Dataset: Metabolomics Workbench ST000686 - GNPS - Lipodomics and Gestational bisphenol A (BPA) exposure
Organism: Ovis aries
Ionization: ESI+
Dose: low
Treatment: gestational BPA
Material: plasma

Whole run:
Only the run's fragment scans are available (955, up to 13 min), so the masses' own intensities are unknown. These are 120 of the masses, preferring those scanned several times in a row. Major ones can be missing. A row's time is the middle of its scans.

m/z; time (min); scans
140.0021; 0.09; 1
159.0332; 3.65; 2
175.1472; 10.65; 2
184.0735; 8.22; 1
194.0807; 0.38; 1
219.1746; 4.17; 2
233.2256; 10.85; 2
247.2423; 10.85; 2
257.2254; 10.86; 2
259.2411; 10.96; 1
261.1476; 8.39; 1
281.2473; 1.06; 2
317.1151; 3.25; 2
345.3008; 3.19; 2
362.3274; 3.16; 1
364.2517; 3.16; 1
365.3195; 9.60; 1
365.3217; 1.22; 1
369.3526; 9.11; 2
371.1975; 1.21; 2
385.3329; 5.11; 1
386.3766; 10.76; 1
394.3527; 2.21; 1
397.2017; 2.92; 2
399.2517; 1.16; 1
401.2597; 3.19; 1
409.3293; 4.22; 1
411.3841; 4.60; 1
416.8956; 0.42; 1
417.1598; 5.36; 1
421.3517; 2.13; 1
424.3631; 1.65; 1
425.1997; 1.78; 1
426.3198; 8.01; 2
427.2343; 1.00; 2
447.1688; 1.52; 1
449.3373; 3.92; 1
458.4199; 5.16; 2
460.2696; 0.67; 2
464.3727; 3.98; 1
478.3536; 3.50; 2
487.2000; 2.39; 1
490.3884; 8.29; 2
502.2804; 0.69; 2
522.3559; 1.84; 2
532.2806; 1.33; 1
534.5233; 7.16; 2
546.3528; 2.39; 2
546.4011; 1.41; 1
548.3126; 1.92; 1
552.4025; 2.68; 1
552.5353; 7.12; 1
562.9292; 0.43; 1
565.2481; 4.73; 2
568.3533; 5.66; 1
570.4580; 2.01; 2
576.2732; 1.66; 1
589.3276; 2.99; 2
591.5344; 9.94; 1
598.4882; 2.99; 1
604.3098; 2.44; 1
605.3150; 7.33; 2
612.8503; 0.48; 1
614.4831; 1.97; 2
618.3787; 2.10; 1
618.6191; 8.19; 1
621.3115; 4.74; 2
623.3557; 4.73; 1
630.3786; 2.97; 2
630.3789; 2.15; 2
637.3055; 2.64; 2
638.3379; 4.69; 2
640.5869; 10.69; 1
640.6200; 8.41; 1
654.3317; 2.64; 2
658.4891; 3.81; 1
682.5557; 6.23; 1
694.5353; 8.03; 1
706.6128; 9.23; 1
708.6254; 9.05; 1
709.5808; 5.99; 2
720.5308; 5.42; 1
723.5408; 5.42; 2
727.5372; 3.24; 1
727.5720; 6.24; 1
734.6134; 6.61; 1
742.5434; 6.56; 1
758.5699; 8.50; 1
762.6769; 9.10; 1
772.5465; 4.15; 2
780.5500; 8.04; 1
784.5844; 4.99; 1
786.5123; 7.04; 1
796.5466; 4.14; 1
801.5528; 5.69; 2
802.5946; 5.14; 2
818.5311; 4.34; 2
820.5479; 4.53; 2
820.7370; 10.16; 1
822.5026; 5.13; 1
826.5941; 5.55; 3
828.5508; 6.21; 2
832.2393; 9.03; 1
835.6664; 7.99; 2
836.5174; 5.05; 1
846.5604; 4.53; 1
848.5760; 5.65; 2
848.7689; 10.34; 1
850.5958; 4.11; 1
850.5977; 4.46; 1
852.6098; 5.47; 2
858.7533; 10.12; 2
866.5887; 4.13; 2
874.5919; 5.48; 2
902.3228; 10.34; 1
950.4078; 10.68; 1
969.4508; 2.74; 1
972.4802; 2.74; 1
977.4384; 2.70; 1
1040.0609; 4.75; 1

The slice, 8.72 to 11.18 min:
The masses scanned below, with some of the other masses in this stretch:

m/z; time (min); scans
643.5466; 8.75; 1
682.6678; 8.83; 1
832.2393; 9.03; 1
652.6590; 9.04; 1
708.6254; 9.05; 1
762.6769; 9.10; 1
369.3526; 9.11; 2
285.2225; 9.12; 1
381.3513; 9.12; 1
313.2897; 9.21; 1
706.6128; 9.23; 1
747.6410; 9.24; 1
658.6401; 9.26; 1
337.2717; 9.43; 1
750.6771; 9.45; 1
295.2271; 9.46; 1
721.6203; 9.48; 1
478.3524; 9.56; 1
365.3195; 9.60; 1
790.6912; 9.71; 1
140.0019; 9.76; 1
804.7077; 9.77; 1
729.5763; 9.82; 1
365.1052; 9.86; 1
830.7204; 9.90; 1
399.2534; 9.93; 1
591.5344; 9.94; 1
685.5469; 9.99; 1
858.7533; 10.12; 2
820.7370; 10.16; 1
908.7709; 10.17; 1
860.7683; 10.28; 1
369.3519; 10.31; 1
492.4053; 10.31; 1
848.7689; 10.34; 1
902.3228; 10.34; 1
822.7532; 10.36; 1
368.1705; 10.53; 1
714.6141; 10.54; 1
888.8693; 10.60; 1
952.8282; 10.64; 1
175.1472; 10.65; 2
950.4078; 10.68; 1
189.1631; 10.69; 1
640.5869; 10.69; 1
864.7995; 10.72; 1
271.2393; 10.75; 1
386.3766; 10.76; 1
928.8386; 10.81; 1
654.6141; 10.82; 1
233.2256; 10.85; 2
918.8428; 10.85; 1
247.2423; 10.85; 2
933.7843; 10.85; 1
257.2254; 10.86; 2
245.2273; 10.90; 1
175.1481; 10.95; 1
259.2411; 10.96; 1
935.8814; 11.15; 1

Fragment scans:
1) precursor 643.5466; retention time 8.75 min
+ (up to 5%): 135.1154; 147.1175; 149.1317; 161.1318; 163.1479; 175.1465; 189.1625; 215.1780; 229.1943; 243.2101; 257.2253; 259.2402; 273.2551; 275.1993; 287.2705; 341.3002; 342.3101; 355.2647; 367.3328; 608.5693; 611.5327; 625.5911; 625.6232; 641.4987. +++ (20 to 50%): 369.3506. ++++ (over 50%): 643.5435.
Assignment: Probably CE 18:5, C45H70O2, as [M+H]+. (p = 0.78).
Annotated peaks: m/z 643.5435 C45H71O2+ precursor; m/z 369.3506 C27H45+; m/z 275.1993 C18H27O2+; m/z 161.1318 C12H17+; m/z 147.1175 C11H15+

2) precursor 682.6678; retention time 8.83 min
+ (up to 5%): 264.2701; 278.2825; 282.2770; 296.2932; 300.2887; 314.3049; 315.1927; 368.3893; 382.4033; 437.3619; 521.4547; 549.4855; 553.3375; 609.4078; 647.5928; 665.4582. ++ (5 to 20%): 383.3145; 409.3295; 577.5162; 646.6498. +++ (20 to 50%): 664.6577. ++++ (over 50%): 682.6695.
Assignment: A weak lead: Cer 43:0;O3, C43H87NO4, [M+H]+. (p = 0.53).
Annotated peaks: m/z 682.6695 C43H88NO4+ precursor; m/z 664.6577 C43H86NO3+ (H2O lost); m/z 646.6498 C43H84NO2+ (2 H2O lost); m/z 382.4033 C25H52NO+; m/z 314.3049 C19H40NO2+; m/z 300.2887 C18H38NO2+; m/z 296.2932 C19H38NO+; m/z 264.2701 C18H34N+

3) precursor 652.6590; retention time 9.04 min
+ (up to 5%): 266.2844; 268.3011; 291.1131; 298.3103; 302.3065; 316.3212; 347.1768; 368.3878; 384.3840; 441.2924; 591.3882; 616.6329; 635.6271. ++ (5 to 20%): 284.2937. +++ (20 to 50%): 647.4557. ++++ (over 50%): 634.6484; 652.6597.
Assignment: [M+H]+ of Cer 42:0;O2, C42H85NO3. (p = 0.94).
Annotated peaks: m/z 652.6597 C42H86NO3+ precursor; m/z 634.6484 C42H84NO2+ (H2O lost); m/z 368.3878 C24H50NO+; m/z 302.3065 C18H40NO2+; m/z 284.2937 C18H38NO+; m/z 268.3011 C18H38N+; m/z 266.2844 C18H36N+

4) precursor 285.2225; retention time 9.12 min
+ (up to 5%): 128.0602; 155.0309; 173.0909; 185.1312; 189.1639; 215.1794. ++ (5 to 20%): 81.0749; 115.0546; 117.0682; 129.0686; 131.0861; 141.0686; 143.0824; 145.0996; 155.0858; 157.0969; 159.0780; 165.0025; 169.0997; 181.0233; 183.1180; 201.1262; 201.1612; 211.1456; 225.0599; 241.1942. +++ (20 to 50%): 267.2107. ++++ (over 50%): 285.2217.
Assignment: Composition C20H29O+; not identified further.

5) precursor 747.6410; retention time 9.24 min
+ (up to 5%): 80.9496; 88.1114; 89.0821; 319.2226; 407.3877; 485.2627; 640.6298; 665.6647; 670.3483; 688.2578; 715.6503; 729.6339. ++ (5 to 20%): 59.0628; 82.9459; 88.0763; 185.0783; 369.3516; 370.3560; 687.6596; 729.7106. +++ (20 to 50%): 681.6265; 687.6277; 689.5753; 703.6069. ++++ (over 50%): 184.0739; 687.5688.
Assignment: SM 37:0;O2, C42H87N2O6P, [M+H]+; sphingomyelin by its class-specific fragments.
Annotated peaks: m/z 703.6069 C40H84N2O5P+ (C2H4O lost); m/z 687.5688 C40H80O6P+ (C2H8N2 lost); m/z 369.3516 C27H45+; m/z 184.0739 C5H15NO4P+; m/z 88.0763 C4H10NO+

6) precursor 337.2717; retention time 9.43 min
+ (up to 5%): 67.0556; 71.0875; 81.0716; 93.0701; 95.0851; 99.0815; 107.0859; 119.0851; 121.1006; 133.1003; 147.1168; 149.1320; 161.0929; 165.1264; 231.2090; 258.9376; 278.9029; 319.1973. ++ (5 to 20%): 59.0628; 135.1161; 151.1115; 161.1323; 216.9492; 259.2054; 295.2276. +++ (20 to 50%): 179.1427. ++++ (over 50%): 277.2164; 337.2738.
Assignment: Probably FA 21:3;O, C21H36O3, as [M+H]+. (p = 0.79).
Annotated peaks: m/z 337.2738 C21H37O3+ precursor; m/z 295.2276 C18H31O3+ (C3H6 lost); m/z 277.2164 C18H29O2+ (C3H8O lost); m/z 259.2054 C18H27O+; m/z 179.1427 C12H19O+ (C9H18O2 lost); m/z 161.1323 C12H17+ (C9H20O3 lost); m/z 151.1115 C10H15O+ (C11H22O2 lost); m/z 135.1161 C10H15+; m/z 119.0851 C9H11+; m/z 93.0701 C7H9+

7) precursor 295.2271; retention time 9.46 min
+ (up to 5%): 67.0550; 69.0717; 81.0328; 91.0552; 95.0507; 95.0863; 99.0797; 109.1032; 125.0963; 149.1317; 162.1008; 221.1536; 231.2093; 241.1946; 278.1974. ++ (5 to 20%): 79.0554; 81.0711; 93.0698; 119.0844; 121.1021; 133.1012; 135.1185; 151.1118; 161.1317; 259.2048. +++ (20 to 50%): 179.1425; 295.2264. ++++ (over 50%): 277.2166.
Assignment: [M+H]+ of C18H30O3. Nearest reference: FA 18:3;O; the fit is partial. Only the carbons, unsaturation and extra oxygens of the chain are known.
Annotated peaks: m/z 295.2264 C18H31O3+ precursor; m/z 277.2166 C18H29O2+ (H2O lost); m/z 259.2048 C18H27O+ (2 H2O lost); m/z 241.1946 C18H25+ (3 H2O lost); m/z 231.2093 C17H27+ (CH2O2 + H2O lost); m/z 221.1536 C14H21O2+ (C4H10O lost); m/z 179.1425 C12H19O+ (C6H12O2 lost); m/z 161.1317 C12H17+ (C6H14O3 lost); m/z 151.1118 C10H15O+ (C8H16O2 lost); m/z 149.1317 C11H17+ (C7H14O3 lost); m/z 133.1012 C10H13+ (C8H18O3 lost); m/z 121.1021 C9H13+ (C9H18O3 lost); m/z 119.0844 C9H11+ (C9H20O3 lost); m/z 99.0797 C6H11O+ (C12H20O2 lost); m/z 95.0863 C7H11+; m/z 93.0698 C7H9+; m/z 91.0552 C7H7+; m/z 81.0711 C6H9+; m/z 79.0554 C6H7+

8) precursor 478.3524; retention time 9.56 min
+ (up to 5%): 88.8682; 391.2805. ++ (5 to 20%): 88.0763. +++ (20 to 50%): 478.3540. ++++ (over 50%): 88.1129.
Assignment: Tentative formulas, best first: C28H48NO5+, score 0.62. Top candidate: [M+H]+ of C28H47NO5. Assuming C28H48NO5+: assigned product ions: 88.1129 C5H14N+, 88.0763 C4H10NO+.

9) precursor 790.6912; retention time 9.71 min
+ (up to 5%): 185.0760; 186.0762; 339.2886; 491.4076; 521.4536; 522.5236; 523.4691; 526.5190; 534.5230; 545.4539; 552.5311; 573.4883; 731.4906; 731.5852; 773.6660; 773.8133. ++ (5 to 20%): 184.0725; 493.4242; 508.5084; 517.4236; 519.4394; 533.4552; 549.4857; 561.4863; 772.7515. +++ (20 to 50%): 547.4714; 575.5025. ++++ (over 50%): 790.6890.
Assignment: The ion is best explained as C49H92NO6+.
Annotated peaks: m/z 790.6890 C49H92NO6+ precursor; m/z 773.6660 C49H89O6+ (NH3 lost); m/z 575.5025 C37H67O4+; m/z 561.4863 C36H65O4+; m/z 549.4857 C35H65O4+; m/z 547.4714 C35H63O4+; m/z 545.4539 C35H61O4+; m/z 534.5230 C35H68NO2+; m/z 533.4552 C34H61O4+; m/z 526.5190 C33H68NO3+; m/z 522.5236 C34H68NO2+; m/z 521.4536 C33H61O4+; m/z 519.4394 C33H59O4+; m/z 517.4236 C33H57O4+; m/z 508.5084 C33H66NO2+; m/z 493.4242 C31H57O4+; m/z 491.4076 C31H55O4+; m/z 339.2886 C21H39O3+

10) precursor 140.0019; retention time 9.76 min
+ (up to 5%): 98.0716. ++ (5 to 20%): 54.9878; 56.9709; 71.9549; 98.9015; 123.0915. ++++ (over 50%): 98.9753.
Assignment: Reads as inorganic or metal-containing ion. (p = 0.80)

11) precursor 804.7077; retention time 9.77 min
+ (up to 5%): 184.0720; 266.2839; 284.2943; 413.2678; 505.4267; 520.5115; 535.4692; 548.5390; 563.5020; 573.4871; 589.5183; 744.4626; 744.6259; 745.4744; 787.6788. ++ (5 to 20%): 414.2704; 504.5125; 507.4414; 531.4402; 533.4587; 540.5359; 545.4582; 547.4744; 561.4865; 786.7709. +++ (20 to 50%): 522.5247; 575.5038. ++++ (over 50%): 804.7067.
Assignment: Composition C50H94NO6+; not identified further. (p = 0.98).
Annotated peaks: m/z 804.7067 C50H94NO6+ precursor; m/z 787.6788 C50H91O6+ (NH3 lost); m/z 589.5183 C38H69O4+; m/z 575.5038 C37H67O4+; m/z 573.4871 C37H65O4+; m/z 563.5020 C36H67O4+; m/z 561.4865 C36H65O4+; m/z 548.5390 C36H70NO2+; m/z 547.4744 C35H63O4+; m/z 545.4582 C35H61O4+; m/z 540.5359 C34H70NO3+; m/z 535.4692 C34H63O4+; m/z 533.4587 C34H61O4+; m/z 531.4402 C34H59O4+; m/z 522.5247 C34H68NO2+; m/z 520.5115 C34H66NO2+; m/z 507.4414 C32H59O4+; m/z 505.4267 C32H57O4+; m/z 504.5125 C34H66NO+; m/z 413.2678 C26H37O4+; m/z 284.2943 C18H38NO+; m/z 266.2839 C18H36N+

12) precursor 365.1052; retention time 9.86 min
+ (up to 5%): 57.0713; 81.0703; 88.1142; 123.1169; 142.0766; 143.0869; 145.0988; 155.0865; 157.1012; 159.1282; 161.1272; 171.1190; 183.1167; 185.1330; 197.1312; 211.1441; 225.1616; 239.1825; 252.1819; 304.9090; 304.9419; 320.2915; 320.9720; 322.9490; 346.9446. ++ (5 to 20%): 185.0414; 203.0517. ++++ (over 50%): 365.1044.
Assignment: Ion formula probably C12H22NaO11+. (p = 0.66).
Annotated peaks: m/z 365.1044 C12H22NaO11+ precursor; m/z 203.0517 C6H12NaO6+ (C6H10O5 lost); m/z 185.0414 C6H10NaO5+ (C6H12O6 lost); m/z 155.0865 C12H11+; m/z 143.0869 C11H11+; m/z 123.1169 C9H15+; m/z 81.0703 C6H9+

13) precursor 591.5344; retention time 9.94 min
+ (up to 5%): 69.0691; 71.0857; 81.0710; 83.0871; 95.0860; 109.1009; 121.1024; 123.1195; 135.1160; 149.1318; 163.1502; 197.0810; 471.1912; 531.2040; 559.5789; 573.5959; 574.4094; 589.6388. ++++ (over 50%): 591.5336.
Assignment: By mass alone: 121.1024 C9H13+, 109.1009 C8H13+, 95.0860 C7H11+, 81.0710 C6H9+, 71.0857 C5H11+, 69.0691 C5H9+.

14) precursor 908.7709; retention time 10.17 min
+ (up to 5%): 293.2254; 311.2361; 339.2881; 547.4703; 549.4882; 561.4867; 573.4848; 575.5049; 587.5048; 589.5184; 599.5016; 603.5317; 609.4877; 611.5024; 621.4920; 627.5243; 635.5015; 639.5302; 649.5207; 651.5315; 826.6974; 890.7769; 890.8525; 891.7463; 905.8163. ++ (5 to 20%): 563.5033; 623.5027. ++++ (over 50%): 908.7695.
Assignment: Composition C58H102NO6+; not identified further. (p = 0.97). Class: Glycerolipids.
Annotated peaks: m/z 908.7695 C58H102NO6+ precursor; m/z 891.7463 C58H99O6+ (NH3 lost); m/z 826.6974 C52H92NO6+ (C6H10 lost); m/z 651.5315 C43H71O4+; m/z 649.5207 C43H69O4+; m/z 639.5302 C42H71O4+; m/z 635.5015 C42H67O4+; m/z 623.5027 C41H67O4+; m/z 621.4920 C41H65O4+; m/z 611.5024 C40H67O4+; m/z 609.4877 C40H65O4+; m/z 603.5317 C39H71O4+; m/z 599.5016 C39H67O4+; m/z 589.5184 C38H69O4+; m/z 587.5048 C38H67O4+; m/z 575.5049 C37H67O4+; m/z 573.4848 C37H65O4+; m/z 563.5033 C36H67O4+; m/z 561.4867 C36H65O4+; m/z 549.4882 C35H65O4+; m/z 547.4703 C35H63O4+; m/z 339.2881 C21H39O3+; m/z 311.2361 C22H31O+; m/z 293.2254 C22H29+

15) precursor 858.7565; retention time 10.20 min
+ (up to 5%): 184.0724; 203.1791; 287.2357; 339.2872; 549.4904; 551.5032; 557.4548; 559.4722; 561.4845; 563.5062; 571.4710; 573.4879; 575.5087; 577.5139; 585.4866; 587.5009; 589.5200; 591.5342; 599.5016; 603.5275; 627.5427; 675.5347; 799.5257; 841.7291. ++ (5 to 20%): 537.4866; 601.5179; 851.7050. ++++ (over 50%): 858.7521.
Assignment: [M+NH4]+ of TG 51:4, C54H96O6 (rule-based lipid annotation).
Annotated peaks: m/z 858.7521 C54H100NO6+ precursor; m/z 841.7291 C54H97O6+ (NH3 lost); m/z 601.5179 C39H69O4+; m/z 599.5016 C39H67O4+; m/z 591.5342 C38H71O4+; m/z 589.5200 C38H69O4+; m/z 587.5009 C38H67O4+; m/z 585.4866 C38H65O4+; m/z 573.4879 C37H65O4+; m/z 571.4710 C37H63O4+; m/z 563.5062 C36H67O4+; m/z 561.4845 C36H65O4+; m/z 559.4722 C36H63O4+; m/z 557.4548 C36H61O4+; m/z 551.5032 C35H67O4+; m/z 549.4904 C35H65O4+; m/z 537.4866 C34H65O4+; m/z 339.2872 C21H39O3+; m/z 287.2357 C20H31O+; m/z 203.1791 C15H23+

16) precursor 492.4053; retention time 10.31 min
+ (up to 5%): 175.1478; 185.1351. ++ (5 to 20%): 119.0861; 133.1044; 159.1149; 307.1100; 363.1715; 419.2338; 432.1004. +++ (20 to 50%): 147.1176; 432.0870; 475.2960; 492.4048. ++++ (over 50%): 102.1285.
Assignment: Tentative formulas, best first: C30H54NO4+, score 0.47. By mass alone: 147.1176 C11H15+, 119.0861 C9H11+, 102.1285 C6H16N+.

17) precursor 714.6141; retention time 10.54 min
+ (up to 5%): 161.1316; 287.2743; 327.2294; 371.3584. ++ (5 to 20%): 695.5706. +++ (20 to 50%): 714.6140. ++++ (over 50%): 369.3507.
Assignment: cholesteryl ester; CE 22:6; C49H76O2; [M+NH4]+. The chain is known only by its carbons and double bonds.
Annotated peaks: m/z 714.6140 C49H80NO2+ precursor; m/z 369.3507 C27H45+

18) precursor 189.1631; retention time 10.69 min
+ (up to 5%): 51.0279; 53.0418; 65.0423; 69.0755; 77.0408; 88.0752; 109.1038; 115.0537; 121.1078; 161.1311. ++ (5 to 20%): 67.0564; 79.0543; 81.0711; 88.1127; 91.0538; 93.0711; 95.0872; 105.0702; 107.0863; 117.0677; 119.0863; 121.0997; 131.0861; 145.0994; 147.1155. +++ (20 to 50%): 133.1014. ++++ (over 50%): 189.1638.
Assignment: Composition C14H21+; not identified further. (p = 1.00).
Annotated peaks: m/z 189.1638 C14H21+ precursor; m/z 133.1014 C10H13+ (C4H8 lost); m/z 131.0861 C10H11+ (C4H10 lost); m/z 119.0863 C9H11+ (C5H10 lost); m/z 107.0863 C8H11+ (C6H10 lost); m/z 105.0702 C8H9+ (C6H12 lost); m/z 93.0711 C7H9+ (C7H12 lost); m/z 91.0538 C7H7+ (C7H14 lost); m/z 81.0711 C6H9+ (C8H12 lost); m/z 79.0543 C6H7+ (C8H14 lost)

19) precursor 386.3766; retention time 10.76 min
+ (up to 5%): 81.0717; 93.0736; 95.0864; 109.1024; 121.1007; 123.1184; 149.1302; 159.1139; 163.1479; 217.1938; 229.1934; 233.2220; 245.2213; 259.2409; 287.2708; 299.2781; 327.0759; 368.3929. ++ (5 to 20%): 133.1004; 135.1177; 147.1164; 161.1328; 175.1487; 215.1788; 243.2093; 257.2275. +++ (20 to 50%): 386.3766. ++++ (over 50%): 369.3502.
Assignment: Composition C27H48N+; not identified further. (p = 1.00).
Annotated peaks: m/z 386.3766 C27H48N+ precursor; m/z 369.3502 C27H45+ (NH3 lost); m/z 257.2275 C19H29+ (C8H19N lost); m/z 243.2093 C18H27+ (C9H21N lost); m/z 217.1938 C16H25+ (C11H23N lost); m/z 215.1788 C16H23+ (C11H25N lost); m/z 175.1487 C13H19+; m/z 163.1479 C12H19+; m/z 161.1328 C12H17+; m/z 147.1164 C11H15+; m/z 135.1177 C10H15+; m/z 133.1004 C10H13+

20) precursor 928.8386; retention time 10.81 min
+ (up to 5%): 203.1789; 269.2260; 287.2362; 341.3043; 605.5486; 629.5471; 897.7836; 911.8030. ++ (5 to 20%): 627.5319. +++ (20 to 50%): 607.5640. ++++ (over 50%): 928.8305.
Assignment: Likely formula C59H106O6 ([M+NH4]+, ion C59H110NO6+). (p = 0.99).
Annotated peaks: m/z 928.8305 C59H110NO6+ precursor; m/z 911.8030 C59H107O6+ (NH3 lost); m/z 629.5471 C41H73O4+; m/z 627.5319 C41H71O4+; m/z 607.5640 C39H75O4+; m/z 605.5486 C39H73O4+; m/z 341.3043 C21H41O3+; m/z 287.2362 C20H31O+; m/z 269.2260 C20H29+; m/z 203.1789 C15H23+

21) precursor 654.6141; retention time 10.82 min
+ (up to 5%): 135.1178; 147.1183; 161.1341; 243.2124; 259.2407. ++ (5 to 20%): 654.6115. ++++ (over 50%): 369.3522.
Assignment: cholesteryl ester; CE 17:1; C44H76O2; [M+NH4]+.
Annotated peaks: m/z 654.6115 C44H80NO2+ precursor; m/z 369.3522 C27H45+

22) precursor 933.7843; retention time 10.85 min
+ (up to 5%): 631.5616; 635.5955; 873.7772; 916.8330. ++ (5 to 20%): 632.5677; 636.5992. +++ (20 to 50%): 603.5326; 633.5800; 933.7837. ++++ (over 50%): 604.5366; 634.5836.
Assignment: Ion formula probably C59H106NaO6+.

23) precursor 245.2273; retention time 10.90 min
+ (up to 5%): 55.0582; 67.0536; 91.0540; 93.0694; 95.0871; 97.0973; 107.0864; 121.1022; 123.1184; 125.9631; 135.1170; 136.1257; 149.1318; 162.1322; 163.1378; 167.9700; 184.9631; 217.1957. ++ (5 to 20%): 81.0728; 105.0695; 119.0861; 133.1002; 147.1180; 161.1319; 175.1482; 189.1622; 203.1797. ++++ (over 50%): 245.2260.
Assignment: Composition C18H29+; not identified further. (p = 1.00).
Annotated peaks: m/z 245.2260 C18H29+ precursor; m/z 217.1957 C16H25+ (C2H4 lost); m/z 203.1797 C15H23+ (C3H6 lost); m/z 175.1482 C13H19+ (C5H10 lost); m/z 161.1319 C12H17+ (C6H12 lost); m/z 149.1318 C11H17+ (C7H12 lost); m/z 147.1180 C11H15+ (C7H14 lost); m/z 135.1170 C10H15+ (C8H14 lost); m/z 133.1002 C10H13+ (C8H16 lost); m/z 121.1022 C9H13+ (C9H16 lost); m/z 119.0861 C9H11+ (C9H18 lost); m/z 107.0864 C8H11+ (C10H18 lost); m/z 105.0695 C8H9+ (C10H20 lost); m/z 93.0694 C7H9+ (C11H20 lost); m/z 91.0540 C7H7+ (C11H22 lost); m/z 67.0536 C5H7+ (C13H22 lost)
Chance of each structure for C18H30O [M+H-H2O]+: octadeca-7,9,12,15-tetraen-6-ol, CCC=CCC=CCC=CC=CC(O)CCCCC, p=44%; octadeca-3,6,10,12-tetraen-9-ol, CCC=CCC=CCC(O)C=CC=CCCCCC, p=6%; octadeca-4,6,9,12-tetraen-3-ol, CCCCCC=CCC=CCC=CC=CC(O)CC, p=4%; not listed, p=46%

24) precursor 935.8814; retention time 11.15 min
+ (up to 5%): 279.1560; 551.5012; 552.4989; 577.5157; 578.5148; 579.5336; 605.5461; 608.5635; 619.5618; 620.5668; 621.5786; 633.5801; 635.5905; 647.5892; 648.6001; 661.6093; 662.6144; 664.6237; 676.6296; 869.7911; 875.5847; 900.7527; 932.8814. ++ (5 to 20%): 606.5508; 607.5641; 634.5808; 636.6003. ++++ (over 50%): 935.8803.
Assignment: Ion formula probably C58H115N2O6+. This ion alone may not settle the call. (p = 0.83).
Annotated peaks: m/z 935.8803 C58H115N2O6+ precursor; m/z 676.6296 C43H82NO4+; m/z 664.6237 C42H82NO4+; m/z 647.5892 C37H79N2O6+; m/z 634.5808 C40H76NO4+; m/z 621.5786 C40H77O4+; m/z 608.5635 C38H74NO4+; m/z 607.5641 C39H75O4+; m/z 606.5508 C38H72NO4+; m/z 579.5336 C37H71O4+; m/z 578.5148 C36H68NO4+; m/z 552.4989 C34H66NO4+; m/z 551.5012 C35H67O4+; m/z 279.1560 C11H23N2O6+

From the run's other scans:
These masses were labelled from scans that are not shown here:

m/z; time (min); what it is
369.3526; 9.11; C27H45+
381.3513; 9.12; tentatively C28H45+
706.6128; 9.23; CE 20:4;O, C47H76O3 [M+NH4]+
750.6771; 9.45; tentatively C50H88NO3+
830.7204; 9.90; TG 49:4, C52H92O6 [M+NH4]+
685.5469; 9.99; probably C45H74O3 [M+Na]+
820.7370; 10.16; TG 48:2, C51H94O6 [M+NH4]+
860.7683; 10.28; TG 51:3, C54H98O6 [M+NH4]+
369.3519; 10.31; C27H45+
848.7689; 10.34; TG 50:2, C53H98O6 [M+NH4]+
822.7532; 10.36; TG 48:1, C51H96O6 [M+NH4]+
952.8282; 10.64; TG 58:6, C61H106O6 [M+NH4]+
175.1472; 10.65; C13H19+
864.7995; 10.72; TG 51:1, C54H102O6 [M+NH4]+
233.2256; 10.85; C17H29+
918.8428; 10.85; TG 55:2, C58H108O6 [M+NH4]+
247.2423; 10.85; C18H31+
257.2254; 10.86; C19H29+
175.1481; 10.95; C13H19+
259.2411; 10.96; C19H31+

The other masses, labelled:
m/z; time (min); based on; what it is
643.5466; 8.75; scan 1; likely CE 18:5, C45H70O2 [M+H]+
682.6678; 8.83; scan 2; tentatively Cer 43:0;O3, C43H87NO4 [M+H]+
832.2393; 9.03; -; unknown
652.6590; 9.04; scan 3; Cer 42:0;O2, C42H85NO3 [M+H]+
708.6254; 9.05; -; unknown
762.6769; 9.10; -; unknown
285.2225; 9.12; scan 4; probably C20H29O+
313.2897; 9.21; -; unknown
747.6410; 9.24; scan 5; SM 37:0;O2, C42H87N2O6P [M+H]+
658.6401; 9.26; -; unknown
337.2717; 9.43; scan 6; likely FA 21:3;O, C21H36O3 [M+H]+
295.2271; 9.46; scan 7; tentatively FA 18:3;O or an isomer, C18H30O3 [M+H]+
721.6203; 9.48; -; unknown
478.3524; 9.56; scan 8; unknown
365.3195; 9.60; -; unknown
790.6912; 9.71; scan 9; C49H92NO6+
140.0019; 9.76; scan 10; probably an inorganic or metal-containing ion
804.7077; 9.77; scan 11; C50H94NO6+
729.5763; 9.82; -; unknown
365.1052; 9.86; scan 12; tentatively C12H22NaO11+
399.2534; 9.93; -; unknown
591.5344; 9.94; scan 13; unknown
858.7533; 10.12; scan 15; TG 51:4, C54H96O6 [M+NH4]+
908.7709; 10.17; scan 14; C58H102NO6+
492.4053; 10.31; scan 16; unknown
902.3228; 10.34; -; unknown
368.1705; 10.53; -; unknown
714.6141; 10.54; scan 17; CE 22:6, C49H76O2 [M+NH4]+
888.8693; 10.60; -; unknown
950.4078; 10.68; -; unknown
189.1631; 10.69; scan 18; C14H21+
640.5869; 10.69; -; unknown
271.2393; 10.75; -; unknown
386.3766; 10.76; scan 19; C27H48N+
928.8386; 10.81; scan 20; probably C59H106O6 [M+NH4]+
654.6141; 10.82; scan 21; CE 17:1, C44H76O2 [M+NH4]+
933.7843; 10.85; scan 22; tentatively C59H106NaO6+
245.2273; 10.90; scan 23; C18H29+
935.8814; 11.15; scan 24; tentatively C58H115N2O6+